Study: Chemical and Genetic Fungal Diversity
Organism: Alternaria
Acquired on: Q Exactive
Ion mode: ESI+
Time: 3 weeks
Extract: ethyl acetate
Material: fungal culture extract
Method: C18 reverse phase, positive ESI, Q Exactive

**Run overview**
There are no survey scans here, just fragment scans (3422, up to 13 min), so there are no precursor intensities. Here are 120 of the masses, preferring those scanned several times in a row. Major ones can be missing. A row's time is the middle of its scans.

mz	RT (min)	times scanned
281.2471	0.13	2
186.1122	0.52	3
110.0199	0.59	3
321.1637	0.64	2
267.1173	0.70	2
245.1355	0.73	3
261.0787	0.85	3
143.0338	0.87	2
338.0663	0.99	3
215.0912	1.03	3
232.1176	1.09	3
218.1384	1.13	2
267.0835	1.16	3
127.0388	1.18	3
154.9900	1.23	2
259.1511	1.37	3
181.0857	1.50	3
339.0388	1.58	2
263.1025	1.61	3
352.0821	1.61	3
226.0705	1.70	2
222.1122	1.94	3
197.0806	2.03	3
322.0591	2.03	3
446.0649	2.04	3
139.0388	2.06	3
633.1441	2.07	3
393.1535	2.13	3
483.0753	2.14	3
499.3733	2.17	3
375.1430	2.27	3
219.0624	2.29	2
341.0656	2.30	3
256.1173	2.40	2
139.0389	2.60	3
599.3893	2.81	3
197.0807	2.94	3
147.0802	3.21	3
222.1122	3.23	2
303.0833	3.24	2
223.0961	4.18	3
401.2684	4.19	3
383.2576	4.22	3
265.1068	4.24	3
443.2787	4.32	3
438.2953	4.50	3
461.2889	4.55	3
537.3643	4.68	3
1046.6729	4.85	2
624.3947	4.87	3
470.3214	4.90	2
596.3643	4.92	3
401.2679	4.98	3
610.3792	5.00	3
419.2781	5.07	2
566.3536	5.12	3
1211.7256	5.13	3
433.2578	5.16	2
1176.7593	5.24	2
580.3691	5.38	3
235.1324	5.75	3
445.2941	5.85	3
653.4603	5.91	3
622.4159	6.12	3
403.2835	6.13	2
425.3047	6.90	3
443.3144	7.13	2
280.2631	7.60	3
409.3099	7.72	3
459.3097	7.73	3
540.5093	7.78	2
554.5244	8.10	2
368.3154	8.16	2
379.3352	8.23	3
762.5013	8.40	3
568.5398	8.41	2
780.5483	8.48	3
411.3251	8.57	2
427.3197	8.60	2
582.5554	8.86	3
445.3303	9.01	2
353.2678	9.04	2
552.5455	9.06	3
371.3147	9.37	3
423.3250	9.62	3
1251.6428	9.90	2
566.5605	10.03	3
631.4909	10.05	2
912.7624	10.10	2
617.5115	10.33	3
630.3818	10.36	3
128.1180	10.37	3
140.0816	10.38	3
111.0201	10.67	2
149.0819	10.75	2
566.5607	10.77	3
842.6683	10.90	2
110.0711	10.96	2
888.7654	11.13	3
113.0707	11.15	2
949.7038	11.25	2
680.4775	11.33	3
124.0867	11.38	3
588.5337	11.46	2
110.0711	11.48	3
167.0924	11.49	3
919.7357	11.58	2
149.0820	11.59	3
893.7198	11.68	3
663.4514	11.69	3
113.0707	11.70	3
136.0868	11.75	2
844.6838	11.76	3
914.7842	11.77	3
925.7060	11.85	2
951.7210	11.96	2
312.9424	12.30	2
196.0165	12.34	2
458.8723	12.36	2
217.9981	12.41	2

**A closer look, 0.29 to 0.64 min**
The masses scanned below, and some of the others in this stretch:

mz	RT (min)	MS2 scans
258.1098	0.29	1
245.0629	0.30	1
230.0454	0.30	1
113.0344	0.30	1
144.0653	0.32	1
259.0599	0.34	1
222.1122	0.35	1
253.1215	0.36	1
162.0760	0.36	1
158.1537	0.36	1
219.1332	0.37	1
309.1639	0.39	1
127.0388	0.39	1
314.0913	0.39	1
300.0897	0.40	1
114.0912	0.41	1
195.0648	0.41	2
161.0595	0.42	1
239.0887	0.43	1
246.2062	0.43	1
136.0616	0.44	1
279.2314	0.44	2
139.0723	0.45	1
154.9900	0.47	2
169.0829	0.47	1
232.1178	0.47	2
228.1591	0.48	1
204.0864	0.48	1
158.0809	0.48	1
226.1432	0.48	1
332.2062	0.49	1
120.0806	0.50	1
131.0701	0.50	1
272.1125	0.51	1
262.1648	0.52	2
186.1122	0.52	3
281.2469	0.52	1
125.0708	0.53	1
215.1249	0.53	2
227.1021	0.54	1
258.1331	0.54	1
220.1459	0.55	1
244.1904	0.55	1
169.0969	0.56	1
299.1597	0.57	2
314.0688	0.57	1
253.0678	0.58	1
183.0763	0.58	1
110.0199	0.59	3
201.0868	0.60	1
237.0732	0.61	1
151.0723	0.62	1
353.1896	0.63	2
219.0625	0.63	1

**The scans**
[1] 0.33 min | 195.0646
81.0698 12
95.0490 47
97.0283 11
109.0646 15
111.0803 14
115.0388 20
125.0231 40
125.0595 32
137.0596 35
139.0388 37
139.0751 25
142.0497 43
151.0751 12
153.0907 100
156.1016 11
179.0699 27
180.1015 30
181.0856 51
Likely formula C10H10O4 ([M+H]+, ion C10H11O4+). (p = 0.79).
Peak formulas, by exact mass: 81.0698 C6H9+; 95.0490 C6H7O+; 97.0283 C5H5O2+ loss of C5H6O2; 109.0646 C7H9O+ loss of C3H2O3; 111.0803 C7H11O+ loss of C3O3; 115.0388 C5H7O3+ loss of C5H4O; 125.0231 C6H5O3+ loss of C4H6O; 125.0595 C7H9O2+ loss of C3H2O2; 137.0596 C8H9O2+ loss of C2H2O2; 139.0388 C7H7O3+ loss of C3H4O; 139.0751 C8H11O2+ loss of C2O2; 151.0751 C9H11O2+ loss of CO2

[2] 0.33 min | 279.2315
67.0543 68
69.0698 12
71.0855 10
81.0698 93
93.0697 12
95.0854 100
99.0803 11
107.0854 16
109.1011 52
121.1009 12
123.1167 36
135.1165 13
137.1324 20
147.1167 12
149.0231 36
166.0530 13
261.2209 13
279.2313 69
Ion formula C18H31O2+; adduct and structure open. (p = 1.00). Likely class: Fatty Acyls.
Peak formulas, by exact mass: 67.0543 C5H7+; 69.0698 C5H9+; 71.0855 C5H11+; 81.0698 C6H9+; 93.0697 C7H9+; 95.0854 C7H11+; 99.0803 C6H11O+; 107.0854 C8H11+; 109.1011 C8H13+; 121.1009 C9H13+; 123.1167 C9H15+; 135.1165 C10H15+; 137.1324 C10H17+; 147.1167 C11H15+; 261.2209 C18H29O+ loss of H2O; 279.2313 C18H31O2+ precursor

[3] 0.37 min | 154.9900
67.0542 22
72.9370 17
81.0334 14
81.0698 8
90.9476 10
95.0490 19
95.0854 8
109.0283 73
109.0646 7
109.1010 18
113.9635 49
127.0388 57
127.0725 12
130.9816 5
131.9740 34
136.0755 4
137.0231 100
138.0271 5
Likely iron adduct ion: FeC4H7N2O+. (p = 0.93)

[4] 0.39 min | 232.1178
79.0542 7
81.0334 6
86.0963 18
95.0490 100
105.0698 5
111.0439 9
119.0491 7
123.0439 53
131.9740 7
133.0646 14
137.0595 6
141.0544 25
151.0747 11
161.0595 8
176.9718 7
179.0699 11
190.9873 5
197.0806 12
Likely formula C10H14O5 ([M+NH4]+, ion C10H18NO5+). (p = 0.96).
Peak formulas, by exact mass: 79.0542 C6H7+; 81.0334 C5H5O+; 95.0490 C6H7O+; 105.0698 C8H9+; 111.0439 C6H7O2+; 119.0491 C8H7O+; 123.0439 C7H7O2+; 133.0646 C9H9O+; 137.0595 C8H9O2+; 141.0544 C7H9O3+ loss of C3H9NO2; 151.0747 C9H11O2+; 161.0595 C10H9O2+; 179.0699 C10H11O3+ loss of 2 H2O + NH3; 197.0806 C10H13O4+ loss of H2O + NH3

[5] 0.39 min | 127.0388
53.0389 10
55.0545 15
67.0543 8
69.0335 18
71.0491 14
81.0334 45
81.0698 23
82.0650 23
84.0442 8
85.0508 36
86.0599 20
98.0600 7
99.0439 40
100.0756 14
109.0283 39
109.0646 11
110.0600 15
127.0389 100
Ion formula C6H7O3+; adduct and structure open. (p = 1.00).
Peak formulas, by exact mass: 53.0389 C4H5+ loss of C2H2O3; 55.0545 C4H7+ loss of C2O3; 69.0335 C4H5O+ loss of C2H2O2; 71.0491 C4H7O+ loss of C2O2; 81.0334 C5H5O+ loss of CH2O2; 99.0439 C5H7O2+ loss of CO; 109.0283 C6H5O2+ loss of H2O; 127.0389 C6H7O3+ precursor

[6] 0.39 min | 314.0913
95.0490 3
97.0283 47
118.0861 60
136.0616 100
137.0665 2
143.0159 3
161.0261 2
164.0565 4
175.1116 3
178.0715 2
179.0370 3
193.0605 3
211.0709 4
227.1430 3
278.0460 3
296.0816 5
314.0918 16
[M+H]+ of C11H15N5O4S; a weak lead is 5'-Deoxy-5'-(methylsulfinyl)adenosine, C[S+]([O-])CC1OC(n2cnc3c(N)ncnc32)C(O)C1O or something close to it. (p = 0.61). Likely class: 5'-deoxyribonucleosides.
Chance of each structure for C11H15N5O4S [M+H]+: 5'-Deoxy-5'-(methylsulfinyl)adenosine, C[S+]([O-])CC1OC(n2cnc3c(N)ncnc32)C(O)C1O (24%); not listed (76%)
Peak formulas, by exact mass: 97.0283 C5H5O2+; 118.0861 C5H12NO2+; 136.0616 C5H6N5+; 164.0565 C6H6N5O+; 296.0816 C11H14N5O3S+ loss of H2O; 314.0918 C11H16N5O4S+ precursor

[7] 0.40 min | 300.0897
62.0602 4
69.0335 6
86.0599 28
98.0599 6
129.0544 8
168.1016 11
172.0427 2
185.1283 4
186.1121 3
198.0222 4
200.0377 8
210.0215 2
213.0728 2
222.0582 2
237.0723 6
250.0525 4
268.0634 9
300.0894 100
Losses from the precursor: CH4O to 268.0634. Tentative formulas, best first: C13H18NO5S+, score 0.87. If right, neutral C13H17NO5S, [M+H]+. Assuming C13H18NO5S+: fragments: 268.0634 C12H14NO4S+, 250.0525 C12H12NO3S+, 222.0582 C11H12NO2S+, 210.0215 C9H8NO3S+, 200.0377 C8H10NO3S+, 198.0222 C8H8NO3S+, 186.1121 C9H16NO3+, 172.0427 C7H10NO2S+, 168.1016 C9H14NO2+, 129.0544 C6H9O3+, 98.0599 C5H8NO+, 86.0599 C4H8NO+, 69.0335 C4H5O+, 62.0602 C2H8NO+. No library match.

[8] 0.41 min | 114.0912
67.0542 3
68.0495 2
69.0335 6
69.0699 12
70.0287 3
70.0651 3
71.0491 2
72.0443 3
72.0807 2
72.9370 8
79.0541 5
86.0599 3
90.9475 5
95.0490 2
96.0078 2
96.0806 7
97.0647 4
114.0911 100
Ion formula C6H12NO+; adduct and structure open. (p = 1.00).
Peak formulas, by exact mass: 67.0542 C5H7+ loss of CH5NO; 68.0495 C4H6N+ loss of C2H6O; 69.0335 C4H5O+ loss of C2H7N; 69.0699 C5H9+ loss of CH3NO; 70.0287 C3H4NO+ loss of C3H8; 70.0651 C4H8N+ loss of C2H4O; 71.0491 C4H7O+ loss of C2H5N; 72.0443 C3H6NO+ loss of C3H6; 72.0807 C4H10N+ loss of C2H2O; 79.0541 C6H7+ loss of H2O + NH3; 86.0599 C4H8NO+ loss of C2H4; 96.0806 C6H10N+ loss of H2O; 97.0647 C6H9O+ loss of NH3; 114.0911 C6H12NO+ precursor

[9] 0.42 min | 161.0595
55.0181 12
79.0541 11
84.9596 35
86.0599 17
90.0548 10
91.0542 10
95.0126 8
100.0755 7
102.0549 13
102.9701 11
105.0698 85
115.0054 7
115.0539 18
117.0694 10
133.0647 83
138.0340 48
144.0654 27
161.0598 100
Ion formula C10H9O2+; adduct and structure open. (p = 1.00).
Peak formulas, by exact mass: 55.0181 C3H3O+; 79.0541 C6H7+ loss of C4H2O2; 91.0542 C7H7+ loss of C3H2O2; 95.0126 C5H3O2+ loss of C5H6; 105.0698 C8H9+ loss of C2O2; 115.0539 C9H7+ loss of CH2O2; 117.0694 C9H9+ loss of CO2; 133.0647 C9H9O+ loss of CO; 161.0598 C10H9O2+ precursor

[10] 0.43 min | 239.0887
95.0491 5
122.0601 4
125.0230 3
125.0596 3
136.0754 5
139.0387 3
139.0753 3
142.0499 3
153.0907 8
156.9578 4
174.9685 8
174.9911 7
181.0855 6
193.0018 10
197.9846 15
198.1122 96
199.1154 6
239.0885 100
Tentative composition C10H16NaO5+. This ion alone may not settle the call. Some main peaks are unassigned, so the spectrum may be mixed.

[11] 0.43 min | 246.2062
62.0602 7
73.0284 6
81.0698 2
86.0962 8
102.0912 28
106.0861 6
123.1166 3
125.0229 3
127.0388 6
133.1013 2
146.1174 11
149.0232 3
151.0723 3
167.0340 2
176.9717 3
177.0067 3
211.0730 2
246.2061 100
Ion formula C13H28NO3+; adduct and structure open. (p = 0.94).
Peak formulas, by exact mass: 62.0602 C2H8NO+; 73.0284 C3H5O2+; 81.0698 C6H9+; 86.0962 C5H12N+; 102.0912 C5H12NO+; 106.0861 C4H12NO2+; 123.1166 C9H15+; 133.1013 C10H13+; 146.1174 C7H16NO2+; 246.2061 C13H28NO3+ precursor

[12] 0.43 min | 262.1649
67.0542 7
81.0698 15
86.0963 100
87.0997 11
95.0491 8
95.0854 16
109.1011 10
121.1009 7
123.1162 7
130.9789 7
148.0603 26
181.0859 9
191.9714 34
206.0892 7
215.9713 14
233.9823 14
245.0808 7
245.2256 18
Ion formula C12H24NO5+; adduct and structure open. This ion alone may not settle the call. (p = 0.94).
Peak formulas, by exact mass: 67.0542 C5H7+; 81.0698 C6H9+; 86.0963 C5H12N+; 95.0491 C6H7O+; 95.0854 C7H11+; 109.1011 C8H13+; 121.1009 C9H13+; 123.1162 C9H15+; 148.0603 C5H10NO4+; 181.0859 C10H13O3+

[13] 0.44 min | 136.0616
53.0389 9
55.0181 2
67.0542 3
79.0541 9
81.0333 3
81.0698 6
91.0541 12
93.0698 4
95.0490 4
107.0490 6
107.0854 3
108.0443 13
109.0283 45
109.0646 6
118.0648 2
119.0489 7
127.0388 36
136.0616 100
Tentative composition C5H6N5+.

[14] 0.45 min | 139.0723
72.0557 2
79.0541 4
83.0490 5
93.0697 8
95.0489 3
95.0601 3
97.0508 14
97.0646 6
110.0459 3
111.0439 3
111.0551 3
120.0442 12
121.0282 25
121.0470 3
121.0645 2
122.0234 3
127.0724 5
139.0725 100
Ion formula C4H7N6+; adduct and structure open. This scan alone may not settle the call.

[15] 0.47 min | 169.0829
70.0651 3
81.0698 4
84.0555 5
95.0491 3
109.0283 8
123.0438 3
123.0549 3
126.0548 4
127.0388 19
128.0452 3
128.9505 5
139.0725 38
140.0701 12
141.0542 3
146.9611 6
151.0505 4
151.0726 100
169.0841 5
Tentative composition C5H9N6O+. This ion alone may not settle the call. (p = 0.68).
Peak formulas, by exact mass: 84.0555 C3H6N3+ loss of C2H3N3O; 169.0841 C5H9N6O+ precursor

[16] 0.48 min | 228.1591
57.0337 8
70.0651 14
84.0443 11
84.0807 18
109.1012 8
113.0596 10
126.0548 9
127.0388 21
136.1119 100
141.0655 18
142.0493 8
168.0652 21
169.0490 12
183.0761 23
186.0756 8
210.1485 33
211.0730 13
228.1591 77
Likely formula C12H21NO3 ([M+H]+, ion C12H22NO3+). (p = 0.80).
Peak formulas, by exact mass: 57.0337 C3H5O+; 70.0651 C4H8N+; 84.0443 C4H6NO+; 84.0807 C5H10N+; 109.1012 C8H13+; 113.0596 C6H9O2+; 126.0548 C6H8NO2+; 127.0388 C6H7O3+; 136.1119 C9H14N+ loss of C3H8O3; 142.0493 C6H8NO3+ loss of C6H14; 210.1485 C12H20NO2+ loss of H2O; 228.1591 C12H22NO3+ precursor

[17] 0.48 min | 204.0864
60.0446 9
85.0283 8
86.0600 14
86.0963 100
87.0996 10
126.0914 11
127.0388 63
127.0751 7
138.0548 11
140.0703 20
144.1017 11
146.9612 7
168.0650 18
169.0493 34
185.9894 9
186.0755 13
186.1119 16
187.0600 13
Ion formula C8H14NO5+; adduct and structure open. (p = 0.98).
Peak formulas, by exact mass: 60.0446 C2H6NO+; 85.0283 C4H5O2+; 86.0600 C4H8NO+; 86.0963 C5H12N+; 126.0914 C7H12NO+ loss of CH2O4; 127.0388 C6H7O3+ loss of C2H7NO2; 127.0751 C7H11O2+ loss of CH3NO3; 138.0548 C7H8NO2+; 140.0703 C7H10NO2+ loss of CH2O2 + H2O; 168.0650 C8H10NO3+ loss of 2 H2O; 169.0493 C8H9O4+ loss of H2O + NH3; 186.0755 C8H12NO4+ loss of H2O; 187.0600 C8H11O5+ loss of NH3

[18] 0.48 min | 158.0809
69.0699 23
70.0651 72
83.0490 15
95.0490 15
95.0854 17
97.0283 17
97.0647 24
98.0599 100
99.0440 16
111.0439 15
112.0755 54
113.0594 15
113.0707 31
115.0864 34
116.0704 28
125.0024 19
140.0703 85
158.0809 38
Ion formula C7H12NO3+; adduct and structure open. (p = 1.00).
Peak formulas, by exact mass: 69.0699 C5H9+ loss of C2H3NO3; 70.0651 C4H8N+ loss of C3H4O3; 83.0490 C5H7O+ loss of C2H5NO2; 95.0490 C6H7O+ loss of CH5NO2; 97.0283 C5H5O2+ loss of C2H7NO; 97.0647 C6H9O+ loss of CH3NO2; 98.0599 C5H8NO+ loss of C2H4O2; 99.0440 C5H7O2+ loss of C2H5NO; 111.0439 C6H7O2+ loss of CH5NO; 112.0755 C6H10NO+ loss of CH2O2; 113.0594 C6H9O2+ loss of CH3NO; 116.0704 C5H10NO2+ loss of C2H2O; 140.0703 C7H10NO2+ loss of H2O; 158.0809 C7H12NO3+ precursor

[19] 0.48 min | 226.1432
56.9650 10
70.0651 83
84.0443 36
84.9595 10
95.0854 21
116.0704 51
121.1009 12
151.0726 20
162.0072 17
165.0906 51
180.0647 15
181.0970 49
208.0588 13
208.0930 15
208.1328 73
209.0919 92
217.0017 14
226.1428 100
Likely formula C12H19NO3 ([M+H]+, ion C12H20NO3+). This scan alone may not settle the call. (p = 0.84).
Peak formulas, by exact mass: 70.0651 C4H8N+; 84.0443 C4H6NO+; 95.0854 C7H11+; 116.0704 C5H10NO2+; 121.1009 C9H13+; 165.0906 C10H13O2+ loss of C2H7NO; 208.1328 C12H18NO2+ loss of H2O; 226.1428 C12H20NO3+ precursor

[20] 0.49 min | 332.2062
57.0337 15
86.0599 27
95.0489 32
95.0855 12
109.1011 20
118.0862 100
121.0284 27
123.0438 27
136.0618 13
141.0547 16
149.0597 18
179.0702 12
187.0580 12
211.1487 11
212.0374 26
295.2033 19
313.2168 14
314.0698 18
Tentative composition C16H30NO6+. This scan alone may not settle the call. (p = 0.80).
Peak formulas, by exact mass: 57.0337 C3H5O+; 86.0599 C4H8NO+; 95.0489 C6H7O+; 95.0855 C7H11+; 109.1011 C8H13+; 118.0862 C5H12NO2+; 121.0284 C7H5O2+; 123.0438 C7H7O2+; 141.0547 C7H9O3+; 149.0597 C9H9O2+; 179.0702 C10H11O3+

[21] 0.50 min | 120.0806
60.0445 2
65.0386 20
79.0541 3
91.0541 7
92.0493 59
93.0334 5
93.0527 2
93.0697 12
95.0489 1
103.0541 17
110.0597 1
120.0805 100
Ion formula C8H10N+; adduct and structure open. (p = 1.00).
Peak formulas, by exact mass: 65.0386 C5H5+ loss of C3H5N; 79.0541 C6H7+ loss of C2H3N; 91.0541 C7H7+ loss of CH3N; 92.0493 C6H6N+ loss of C2H4; 93.0697 C7H9+ loss of HCN; 103.0541 C8H7+ loss of NH3; 120.0805 C8H10N+ precursor

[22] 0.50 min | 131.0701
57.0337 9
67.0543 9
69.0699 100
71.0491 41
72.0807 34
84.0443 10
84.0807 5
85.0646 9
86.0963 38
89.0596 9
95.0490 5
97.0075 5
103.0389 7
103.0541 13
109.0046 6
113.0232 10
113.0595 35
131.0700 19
Losses from the precursor: H2O to 113.0595, C2H4O2 to 71.0491. Small ions: 113.0595 C6H9O2+, 103.0389 C4H7O3+, 89.0596 C4H9O2+, 85.0646 C5H9O+, 84.0443 C4H6NO+, 71.0491 C4H7O+, 69.0699 C5H9+, 67.0543 C5H7+, 57.0337 C3H5O+. No formula scored well. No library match.

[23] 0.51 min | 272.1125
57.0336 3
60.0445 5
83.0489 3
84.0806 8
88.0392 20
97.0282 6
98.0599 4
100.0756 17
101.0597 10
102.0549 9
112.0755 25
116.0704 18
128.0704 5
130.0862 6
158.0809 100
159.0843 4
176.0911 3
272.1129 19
Tentative composition C12H18NO6+. (p = 0.81).
Peak formulas, by exact mass: 60.0445 C2H6NO+; 84.0806 C5H10N+; 88.0392 C3H6NO2+; 97.0282 C5H5O2+; 98.0599 C5H8NO+; 100.0756 C5H10NO+; 101.0597 C5H9O2+; 102.0549 C4H8NO2+; 112.0755 C6H10NO+; 116.0704 C5H10NO2+; 128.0704 C6H10NO2+; 130.0862 C6H12NO2+; 158.0809 C7H12NO3+; 272.1129 C12H18NO6+ precursor

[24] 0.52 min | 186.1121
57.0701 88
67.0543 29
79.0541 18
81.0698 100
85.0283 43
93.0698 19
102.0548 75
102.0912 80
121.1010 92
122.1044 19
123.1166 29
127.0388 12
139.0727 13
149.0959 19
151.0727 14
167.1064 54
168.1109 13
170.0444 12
Likely formula C9H15NO3 ([M+H]+, ion C9H16NO3+). This scan alone may not settle the call. (p = 0.72).
Peak formulas, by exact mass: 57.0701 C4H9+; 67.0543 C5H7+; 79.0541 C6H7+; 81.0698 C6H9+; 85.0283 C4H5O2+; 93.0698 C7H9+ loss of C2H7NO3; 102.0548 C4H8NO2+ loss of C5H8O; 102.0912 C5H12NO+ loss of C4H4O2; 127.0388 C6H7O3+ loss of C3H9N

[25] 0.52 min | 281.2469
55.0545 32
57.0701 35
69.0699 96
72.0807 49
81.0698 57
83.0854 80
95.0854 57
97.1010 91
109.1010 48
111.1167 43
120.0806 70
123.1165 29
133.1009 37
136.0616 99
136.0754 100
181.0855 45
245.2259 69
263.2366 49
Losses from the precursor: H2O to 263.2366, 2 H2O to 245.2259. Small ions: 123.1165 C9H15+, 111.1167 C8H15+, 109.1010 C8H13+, 97.1010 C7H13+, 95.0854 C7H11+, 83.0854 C6H11+, 81.0698 C6H9+, 72.0807 C4H10N+, 69.0699 C5H9+, 57.0701 C4H9+, 55.0545 C4H7+. No formula scored well. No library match.

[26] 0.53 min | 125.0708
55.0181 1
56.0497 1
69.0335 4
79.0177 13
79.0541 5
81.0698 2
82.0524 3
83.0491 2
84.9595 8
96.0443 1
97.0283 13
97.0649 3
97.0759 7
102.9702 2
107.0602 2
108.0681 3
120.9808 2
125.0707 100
Likely formula C6H8N2O ([M+H]+, ion C6H9N2O+). (p = 0.81).
Peak formulas, by exact mass: 55.0181 C3H3O+ loss of C3H6N2; 56.0497 C3H6N+ loss of C3H3NO; 69.0335 C4H5O+ loss of C2H4N2; 79.0177 C5H3O+ loss of CH6N2; 83.0491 C5H7O+ loss of CH2N2; 96.0443 C5H6NO+ loss of CH3N; 97.0759 C5H9N2+ loss of CO; 107.0602 C6H7N2+ loss of H2O; 108.0681 C6H8N2+•; 125.0707 C6H9N2O+ precursor

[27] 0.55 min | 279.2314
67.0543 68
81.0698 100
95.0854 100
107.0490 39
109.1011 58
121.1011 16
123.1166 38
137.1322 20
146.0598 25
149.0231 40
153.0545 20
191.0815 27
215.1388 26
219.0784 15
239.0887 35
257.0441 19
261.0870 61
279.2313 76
Ion formula C18H31O2+; adduct and structure open. (p = 1.00).
Peak formulas, by exact mass: 67.0543 C5H7+; 81.0698 C6H9+; 95.0854 C7H11+; 107.0490 C7H7O+; 109.1011 C8H13+; 121.1011 C9H13+; 123.1166 C9H15+; 137.1322 C10H17+; 279.2313 C18H31O2+ precursor

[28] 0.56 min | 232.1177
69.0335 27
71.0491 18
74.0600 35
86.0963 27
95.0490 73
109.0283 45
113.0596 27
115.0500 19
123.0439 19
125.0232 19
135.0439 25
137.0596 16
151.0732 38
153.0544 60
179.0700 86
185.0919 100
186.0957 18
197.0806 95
Ion formula C10H18NO5+; adduct and structure open. (p = 1.00).
Peak formulas, by exact mass: 69.0335 C4H5O+; 71.0491 C4H7O+; 95.0490 C6H7O+; 109.0283 C6H5O2+; 113.0596 C6H9O2+; 123.0439 C7H7O2+; 125.0232 C6H5O3+; 135.0439 C8H7O2+; 137.0596 C8H9O2+; 153.0544 C8H9O3+; 179.0700 C10H11O3+ loss of 2 H2O + NH3; 197.0806 C10H13O4+ loss of H2O + NH3

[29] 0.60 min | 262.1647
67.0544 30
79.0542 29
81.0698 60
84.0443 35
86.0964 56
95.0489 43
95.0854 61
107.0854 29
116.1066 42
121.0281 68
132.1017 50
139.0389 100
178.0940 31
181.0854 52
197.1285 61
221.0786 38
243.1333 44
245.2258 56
Ion formula C12H24NO5+; adduct and structure open. This ion alone may not settle the call. (p = 0.90).
Peak formulas, by exact mass: 67.0544 C5H7+; 79.0542 C6H7+; 81.0698 C6H9+; 84.0443 C4H6NO+; 86.0964 C5H12N+; 95.0489 C6H7O+; 95.0854 C7H11+; 107.0854 C8H11+; 116.1066 C6H14NO+; 121.0281 C7H5O2+; 132.1017 C6H14NO2+; 139.0389 C7H7O3+; 181.0854 C10H13O3+

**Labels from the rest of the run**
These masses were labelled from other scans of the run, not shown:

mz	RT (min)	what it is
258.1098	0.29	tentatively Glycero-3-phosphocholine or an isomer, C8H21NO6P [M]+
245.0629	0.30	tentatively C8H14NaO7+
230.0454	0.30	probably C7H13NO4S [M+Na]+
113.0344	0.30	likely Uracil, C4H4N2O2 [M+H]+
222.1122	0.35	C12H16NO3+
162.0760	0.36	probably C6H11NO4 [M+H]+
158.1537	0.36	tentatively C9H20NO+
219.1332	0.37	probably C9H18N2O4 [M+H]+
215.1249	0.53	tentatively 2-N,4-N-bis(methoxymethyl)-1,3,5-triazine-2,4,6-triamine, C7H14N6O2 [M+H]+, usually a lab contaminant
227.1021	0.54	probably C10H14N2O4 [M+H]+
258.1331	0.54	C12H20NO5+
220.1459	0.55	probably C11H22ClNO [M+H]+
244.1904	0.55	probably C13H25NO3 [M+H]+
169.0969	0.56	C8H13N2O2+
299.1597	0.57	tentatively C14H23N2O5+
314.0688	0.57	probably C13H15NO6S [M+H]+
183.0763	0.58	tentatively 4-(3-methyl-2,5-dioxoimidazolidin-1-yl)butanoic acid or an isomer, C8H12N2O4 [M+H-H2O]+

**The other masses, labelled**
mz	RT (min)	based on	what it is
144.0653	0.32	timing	probably [M+H-H2O]+ of the molecule that gives 162.0760 (C6H11NO4)
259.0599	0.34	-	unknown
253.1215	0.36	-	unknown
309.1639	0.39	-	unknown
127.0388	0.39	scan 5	C6H7O3+
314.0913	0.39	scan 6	tentatively 5'-Deoxy-5'-(methylsulfinyl)adenosine or an isomer, C11H15N5O4S [M+H]+
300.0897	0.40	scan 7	unknown
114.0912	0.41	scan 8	C6H12NO+
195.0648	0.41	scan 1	probably C10H10O4 [M+H]+
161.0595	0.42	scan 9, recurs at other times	C10H9O2+ (perhaps background, or a peak's tail)
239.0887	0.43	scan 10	tentatively C10H16NaO5+ (the spectrum may be mixed)
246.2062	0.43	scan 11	C13H28NO3+
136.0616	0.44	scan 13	tentatively C5H6N5+
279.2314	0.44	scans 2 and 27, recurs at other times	C18H31O2+ (perhaps background, or a peak's tail)
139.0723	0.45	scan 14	probably C4H7N6+
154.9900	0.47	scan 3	probably an iron adduct ion
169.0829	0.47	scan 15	tentatively C5H9N6O+
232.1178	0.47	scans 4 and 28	probably C10H14O5 [M+NH4]+
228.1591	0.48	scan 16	probably C12H21NO3 [M+H]+
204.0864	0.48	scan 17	C8H14NO5+
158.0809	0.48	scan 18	C7H12NO3+
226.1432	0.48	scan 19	probably C12H19NO3 [M+H]+
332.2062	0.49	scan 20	tentatively C16H30NO6+
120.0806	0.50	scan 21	C8H10N+
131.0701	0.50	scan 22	unknown
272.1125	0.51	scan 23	tentatively C12H18NO6+
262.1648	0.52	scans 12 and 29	probably C12H24NO5+
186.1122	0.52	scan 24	probably C9H15NO3 [M+H]+
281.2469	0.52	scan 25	unknown
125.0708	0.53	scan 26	probably C6H8N2O [M+H]+
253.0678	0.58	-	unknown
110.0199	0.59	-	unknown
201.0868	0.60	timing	probably [M+H]+ of the molecule that gives 183.0763 (C8H12N2O4)
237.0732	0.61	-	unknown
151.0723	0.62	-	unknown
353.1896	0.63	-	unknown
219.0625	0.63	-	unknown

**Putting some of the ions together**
- At 0.36 min, 2 masses probably come from one molecule, C6H11NO4: 162.0760 [M+H]+ and 144.0653 [M+H-H2O]+.
- At 0.58 min, 2 masses probably come from one molecule, tentatively 4-(3-methyl-2,5-dioxoimidazolidin-1-yl)butanoic acid or an isomer (C8H12N2O4): 183.0763 [M+H-H2O]+ and 201.0868 [M+H]+.